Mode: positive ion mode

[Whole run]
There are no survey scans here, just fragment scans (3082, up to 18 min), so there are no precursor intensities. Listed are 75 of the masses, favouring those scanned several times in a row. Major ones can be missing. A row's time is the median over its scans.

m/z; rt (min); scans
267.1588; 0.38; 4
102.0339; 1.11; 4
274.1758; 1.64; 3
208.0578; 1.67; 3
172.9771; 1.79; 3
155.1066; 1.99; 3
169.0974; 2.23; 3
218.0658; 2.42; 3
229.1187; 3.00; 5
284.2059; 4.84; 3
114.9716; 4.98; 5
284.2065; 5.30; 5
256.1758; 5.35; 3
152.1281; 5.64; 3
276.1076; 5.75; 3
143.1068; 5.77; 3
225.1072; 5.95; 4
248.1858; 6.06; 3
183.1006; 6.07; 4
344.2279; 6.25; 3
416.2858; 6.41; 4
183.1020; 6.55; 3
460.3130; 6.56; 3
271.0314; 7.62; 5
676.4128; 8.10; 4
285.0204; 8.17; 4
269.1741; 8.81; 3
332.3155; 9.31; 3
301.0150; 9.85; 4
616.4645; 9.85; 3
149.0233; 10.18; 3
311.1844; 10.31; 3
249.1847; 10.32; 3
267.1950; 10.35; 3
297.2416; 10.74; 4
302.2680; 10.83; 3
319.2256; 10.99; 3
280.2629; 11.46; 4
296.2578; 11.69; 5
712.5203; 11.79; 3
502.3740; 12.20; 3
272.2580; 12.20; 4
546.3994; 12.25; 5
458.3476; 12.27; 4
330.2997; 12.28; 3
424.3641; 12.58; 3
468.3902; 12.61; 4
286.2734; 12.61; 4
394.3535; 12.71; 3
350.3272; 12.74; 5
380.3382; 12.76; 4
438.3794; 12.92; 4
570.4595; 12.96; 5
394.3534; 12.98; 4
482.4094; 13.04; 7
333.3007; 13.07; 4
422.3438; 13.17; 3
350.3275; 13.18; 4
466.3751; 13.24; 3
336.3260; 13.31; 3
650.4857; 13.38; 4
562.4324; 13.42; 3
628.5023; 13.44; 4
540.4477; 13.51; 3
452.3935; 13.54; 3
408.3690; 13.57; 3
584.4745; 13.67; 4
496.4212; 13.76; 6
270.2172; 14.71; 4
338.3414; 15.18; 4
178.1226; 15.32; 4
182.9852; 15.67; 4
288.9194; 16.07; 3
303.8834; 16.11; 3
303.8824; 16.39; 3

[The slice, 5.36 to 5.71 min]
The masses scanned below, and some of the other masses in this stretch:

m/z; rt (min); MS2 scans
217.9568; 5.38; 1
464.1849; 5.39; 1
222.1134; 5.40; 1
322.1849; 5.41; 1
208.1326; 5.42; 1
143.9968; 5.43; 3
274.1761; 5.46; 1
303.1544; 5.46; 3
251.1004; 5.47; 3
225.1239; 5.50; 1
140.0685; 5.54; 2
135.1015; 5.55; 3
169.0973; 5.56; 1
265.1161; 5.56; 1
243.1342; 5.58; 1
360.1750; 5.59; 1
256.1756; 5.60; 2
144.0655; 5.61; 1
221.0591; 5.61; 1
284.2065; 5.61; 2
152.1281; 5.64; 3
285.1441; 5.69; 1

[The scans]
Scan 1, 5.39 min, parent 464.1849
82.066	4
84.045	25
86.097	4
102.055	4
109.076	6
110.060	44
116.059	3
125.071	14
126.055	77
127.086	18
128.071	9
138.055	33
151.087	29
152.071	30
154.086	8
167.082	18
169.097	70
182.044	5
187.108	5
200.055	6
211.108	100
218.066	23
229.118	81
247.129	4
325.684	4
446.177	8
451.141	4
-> Ranked ion formulas (unconfirmed): C22H30N3O6S+ 0.54. Top candidate: [M+H]+ of C22H29N3O6S. Under C22H30N3O6S+: fragment formulas: 446.177 C22H28N3O5S+, 247.129 C10H19N2O5+, 229.118 C10H17N2O4+, 218.066 C8H12NO6+, 211.108 C10H15N2O3+, 200.055 C8H10NO5+, 187.108 C8H15N2O3+, 182.044 C8H8NO4+, 169.097 C8H13N2O2+, 167.082 C8H11N2O2+, 154.086 C8H12NO2+, 152.071 C8H10NO2+, 151.087 C8H11N2O+, 138.055 C7H8NO2+, 128.071 C6H10NO2+, 127.086 C6H11N2O+, 126.055 C6H8NO2+, 125.071 C6H9N2O+, 110.060 C6H8NO+, 109.076 C6H9N2+, 102.055 C4H8NO2+, 86.097 C5H12N+, 84.045 C4H6NO+.

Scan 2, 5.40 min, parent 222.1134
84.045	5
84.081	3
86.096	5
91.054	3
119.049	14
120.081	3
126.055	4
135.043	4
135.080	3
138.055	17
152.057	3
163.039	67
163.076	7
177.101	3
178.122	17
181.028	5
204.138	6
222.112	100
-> The ion is C12H16NO3+. Confidence 0.99.
Fragment ions: 84.045 C4H6NO+; 86.096 C5H12N+; 91.054 C7H7+; 119.049 C8H7O+; 120.081 C8H10N+; 126.055 C6H8NO2+; 135.043 C8H7O2+; 135.080 C9H11O+; 138.055 C7H8NO2+; 163.039 C9H7O3+; 163.076 C10H11O2+; 178.122 C11H16NO+; 222.112 C12H16NO3+ (precursor)

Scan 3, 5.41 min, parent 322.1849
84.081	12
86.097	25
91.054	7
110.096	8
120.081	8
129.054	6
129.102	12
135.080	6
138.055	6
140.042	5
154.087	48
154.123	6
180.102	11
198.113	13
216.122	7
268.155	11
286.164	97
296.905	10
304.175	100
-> Formula C14H27NO7 ([M+H]+), rings plus double bonds: 2. No structure assigned.
Fragment ions: 84.081 C5H10N+; 86.097 C5H12N+; 91.054 C7H7+; 110.096 C7H12N+; 120.081 C8H10N+; 129.054 C6H9O3+; 135.080 C9H11O+; 138.055 C7H8NO2+; 154.087 C8H12NO2+; 154.123 C9H16NO+; 216.122 C10H18NO4+; 268.155 C14H22NO4+; 286.164 C14H24NO5+; 304.175 C14H26NO6+

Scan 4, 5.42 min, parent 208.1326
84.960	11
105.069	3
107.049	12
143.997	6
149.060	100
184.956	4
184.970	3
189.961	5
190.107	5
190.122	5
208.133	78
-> The ion is C12H18NO2+. Confidence 0.99.
Ranked candidates: 0.10 C[N+](C)(C)Cc1ccc(CC(=O)O)cc1 as [M]+ (in silico); 0.05 Phenylalanine betaine, C[N+](C)(C)C(Cc1ccccc1)C(=O)[O-] as [M]+; 0.85 something else
Fragment ions: 107.049 C7H7O+; 149.060 C9H9O2+; 190.122 C12H16NO+; 208.133 C12H18NO2+ (precursor)

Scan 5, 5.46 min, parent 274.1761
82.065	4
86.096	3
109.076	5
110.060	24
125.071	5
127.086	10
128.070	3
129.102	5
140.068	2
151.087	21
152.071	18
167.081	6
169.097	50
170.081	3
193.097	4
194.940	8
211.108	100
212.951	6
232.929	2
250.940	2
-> Best ion formula, uncertain: C12H24N3O4+. Confidence 0.65.
Fragment ions: 82.065 C5H8N+; 109.076 C6H9N2+; 110.060 C6H8NO+; 125.071 C6H9N2O+; 127.086 C6H11N2O+; 129.102 C6H13N2O+; 169.097 C8H13N2O2+; 211.108 C10H15N2O3+

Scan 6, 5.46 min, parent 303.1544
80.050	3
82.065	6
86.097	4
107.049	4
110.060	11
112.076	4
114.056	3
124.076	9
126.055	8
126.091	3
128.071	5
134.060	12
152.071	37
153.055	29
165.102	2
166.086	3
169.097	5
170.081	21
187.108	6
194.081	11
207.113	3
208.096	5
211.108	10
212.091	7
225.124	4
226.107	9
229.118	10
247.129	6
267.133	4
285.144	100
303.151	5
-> Ion C13H23N2O6+, likely [M+H]+ of C13H22N2O6; structure open. Confidence 0.92.
Fragment ions: 82.065 C5H8N+; 110.060 C6H8NO+; 112.076 C6H10NO+; 124.076 C7H10NO+; 126.055 C6H8NO2+; 128.071 C6H10NO2+; 134.060 C8H8NO+; 152.071 C8H10NO2+; 153.055 C8H9O3+; 169.097 C8H13N2O2+; 170.081 C8H12NO3+; 187.108 C8H15N2O3+; 194.081 C10H12NO3+; 208.096 C11H14NO3+; 211.108 C10H15N2O3+; 212.091 C10H14NO4+; 226.107 C11H16NO4+; 229.118 C10H17N2O4+; 247.129 C10H19N2O5+; 267.133 C13H19N2O4+; 285.144 C13H21N2O5+

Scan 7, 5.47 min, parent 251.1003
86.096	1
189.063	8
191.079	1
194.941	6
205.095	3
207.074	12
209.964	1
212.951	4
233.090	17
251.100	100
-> Ranked ion formulas (unconfirmed): C10H16N2NaO4+ 0.35. Neutral losses: H2O to 233.090, CH2O2 to 205.095. Small ions: 86.096 C5H12N+.

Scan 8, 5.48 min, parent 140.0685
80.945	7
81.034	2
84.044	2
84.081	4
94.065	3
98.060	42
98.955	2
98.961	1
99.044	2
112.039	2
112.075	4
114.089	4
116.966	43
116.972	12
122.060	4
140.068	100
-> Likely inorganic or metal-containing ion. This scan alone may not settle the call. Confidence 0.78.

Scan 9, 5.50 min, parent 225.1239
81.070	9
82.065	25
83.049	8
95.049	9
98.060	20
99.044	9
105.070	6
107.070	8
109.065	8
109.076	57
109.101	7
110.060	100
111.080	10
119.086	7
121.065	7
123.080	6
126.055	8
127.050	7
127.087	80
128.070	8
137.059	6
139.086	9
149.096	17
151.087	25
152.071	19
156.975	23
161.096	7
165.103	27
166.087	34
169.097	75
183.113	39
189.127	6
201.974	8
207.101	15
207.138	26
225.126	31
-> Best ion formula, uncertain: C11H17N2O3+. Confidence 0.59.
Fragment ions: 81.070 C6H9+; 82.065 C5H8N+; 83.049 C5H7O+; 95.049 C6H7O+; 98.060 C5H8NO+; 99.044 C5H7O2+; 105.070 C8H9+; 107.070 C4H11O3+; 109.065 C7H9O+; 109.076 C6H9N2+; 109.101 C8H13+; 110.060 C6H8NO+; 119.086 C9H11+; 121.065 C8H9O+; 123.080 C8H11O+; 126.055 C6H8NO2+; 127.050 C5H7N2O2+; 127.087 C6H11N2O+; 128.070 C6H10NO2+; 137.059 C8H9O2+; 139.086 C7H11N2O+; 149.096 C10H13O+; 151.087 C8H11N2O+; 152.071 C8H10NO2+; 165.103 C9H13N2O+; 166.087 C9H12NO2+; 169.097 C8H13N2O2+; 183.113 C9H15N2O2+

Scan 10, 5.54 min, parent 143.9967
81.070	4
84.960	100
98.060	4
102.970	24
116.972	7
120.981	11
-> Probably not a sample metabolite as such: calcium adduct ion, CaC4H5N2Na+. Confidence 0.80.

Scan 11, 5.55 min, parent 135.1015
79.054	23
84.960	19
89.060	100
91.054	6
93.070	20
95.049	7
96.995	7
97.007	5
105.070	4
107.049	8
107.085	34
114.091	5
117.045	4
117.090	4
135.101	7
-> Ion C6H15O3+, likely [M+H]+ of C6H14O3; structure open. Confidence 0.99. Class: Organooxygen compounds.
Ranked candidates for C6H14O3 [M+H]+: 0.44 2-(2-Ethoxyethoxy)ethanol, CCOCCOCCO; 0.56 something else
Fragment ions: 89.060 C4H9O2+; 117.090 C6H13O2+; 135.101 C6H15O3+ (precursor)

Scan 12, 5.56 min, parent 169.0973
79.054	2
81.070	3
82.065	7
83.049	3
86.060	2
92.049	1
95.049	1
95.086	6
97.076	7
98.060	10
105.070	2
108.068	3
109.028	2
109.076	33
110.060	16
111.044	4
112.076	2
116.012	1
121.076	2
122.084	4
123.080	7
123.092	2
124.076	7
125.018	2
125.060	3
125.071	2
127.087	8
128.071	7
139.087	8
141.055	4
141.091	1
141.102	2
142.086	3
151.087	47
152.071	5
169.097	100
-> The ion is C8H13N2O2+. Confidence 0.98.
Fragment ions: 81.070 C6H9+; 82.065 C5H8N+; 83.049 C5H7O+; 95.086 C7H11+; 97.076 C5H9N2+; 98.060 C5H8NO+; 109.028 C6H5O2+; 109.076 C6H9N2+; 110.060 C6H8NO+; 111.044 C6H7O2+; 112.076 C6H10NO+; 124.076 C7H10NO+; 125.060 C7H9O2+; 125.071 C6H9N2O+; 127.087 C6H11N2O+; 128.071 C6H10NO2+; 139.087 C7H11N2O+; 142.086 C7H12NO2+; 151.087 C8H11N2O+; 152.071 C8H10NO2+; 169.097 C8H13N2O2+ (precursor)

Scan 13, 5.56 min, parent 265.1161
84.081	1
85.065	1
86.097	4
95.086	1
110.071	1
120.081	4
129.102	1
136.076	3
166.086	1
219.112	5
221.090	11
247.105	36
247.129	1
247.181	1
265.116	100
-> Best ion formula, uncertain: C11H18N2NaO4+. Confidence 0.54.
Fragment ions: 86.097 C5H12N+; 120.081 C8H10N+; 136.076 C8H10NO+; 219.112 C10H16N2NaO2+; 221.090 C9H14N2NaO3+; 247.105 C11H16N2NaO3+; 265.116 C11H18N2NaO4+ (precursor)

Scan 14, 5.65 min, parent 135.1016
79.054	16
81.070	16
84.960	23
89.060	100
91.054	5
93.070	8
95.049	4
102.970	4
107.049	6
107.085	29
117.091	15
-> Ion C6H15O3+, likely [M+H]+ of C6H14O3; structure open. Confidence 0.99. Class: Organooxygen compounds.
Ranked candidates for C6H14O3 [M+H]+: 0.44 2-(2-Ethoxyethoxy)ethanol, CCOCCOCCO; 0.56 something else
Fragment ions: 81.070 C6H9+; 89.060 C4H9O2+; 117.091 C6H13O2+

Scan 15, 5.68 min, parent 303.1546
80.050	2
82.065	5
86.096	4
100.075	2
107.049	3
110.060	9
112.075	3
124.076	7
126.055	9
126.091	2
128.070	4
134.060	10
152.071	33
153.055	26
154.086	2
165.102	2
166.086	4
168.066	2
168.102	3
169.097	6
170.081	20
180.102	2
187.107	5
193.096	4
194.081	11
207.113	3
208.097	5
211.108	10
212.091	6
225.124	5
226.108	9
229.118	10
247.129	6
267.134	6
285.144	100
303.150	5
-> Ion C13H23N2O6+, likely [M+H]+ of C13H22N2O6; structure open. Confidence 0.92.
Fragment ions: 82.065 C5H8N+; 110.060 C6H8NO+; 124.076 C7H10NO+; 126.055 C6H8NO2+; 128.070 C6H10NO2+; 134.060 C8H8NO+; 152.071 C8H10NO2+; 153.055 C8H9O3+; 166.086 C9H12NO2+; 169.097 C8H13N2O2+; 170.081 C8H12NO3+; 187.107 C8H15N2O3+; 194.081 C10H12NO3+; 208.097 C11H14NO3+; 211.108 C10H15N2O3+; 212.091 C10H14NO4+; 225.124 C11H17N2O3+; 226.108 C11H16NO4+; 229.118 C10H17N2O4+; 247.129 C10H19N2O5+; 267.134 C13H19N2O4+; 285.144 C13H21N2O5+

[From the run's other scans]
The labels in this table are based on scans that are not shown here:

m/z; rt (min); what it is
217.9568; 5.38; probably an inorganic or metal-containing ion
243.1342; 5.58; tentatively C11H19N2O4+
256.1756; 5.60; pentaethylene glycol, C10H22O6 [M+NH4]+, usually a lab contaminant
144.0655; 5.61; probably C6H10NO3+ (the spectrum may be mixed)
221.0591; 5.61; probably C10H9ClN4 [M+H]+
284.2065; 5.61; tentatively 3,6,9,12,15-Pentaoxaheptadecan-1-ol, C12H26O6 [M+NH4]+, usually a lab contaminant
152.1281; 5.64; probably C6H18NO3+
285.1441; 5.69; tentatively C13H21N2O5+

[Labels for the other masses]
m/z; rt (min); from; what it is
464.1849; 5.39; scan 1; no label
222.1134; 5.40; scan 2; C12H16NO3+
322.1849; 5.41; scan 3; probably C14H27NO7 [M+H]+
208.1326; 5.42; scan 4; C12H18NO2+
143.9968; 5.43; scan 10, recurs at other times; probably a calcium adduct ion (perhaps background, or a peak's tail)
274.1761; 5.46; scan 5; tentatively C12H24N3O4+
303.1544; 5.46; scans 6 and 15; probably C13H22N2O6 [M+H]+
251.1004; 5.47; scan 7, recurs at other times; no label (perhaps background, or a peak's tail)
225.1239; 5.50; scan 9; tentatively C11H17N2O3+
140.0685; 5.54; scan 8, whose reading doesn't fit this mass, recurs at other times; no label (perhaps background, or a peak's tail)
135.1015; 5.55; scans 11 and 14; probably C6H14O3 [M+H]+
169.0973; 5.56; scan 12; C8H13N2O2+
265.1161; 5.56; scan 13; tentatively C11H18N2NaO4+
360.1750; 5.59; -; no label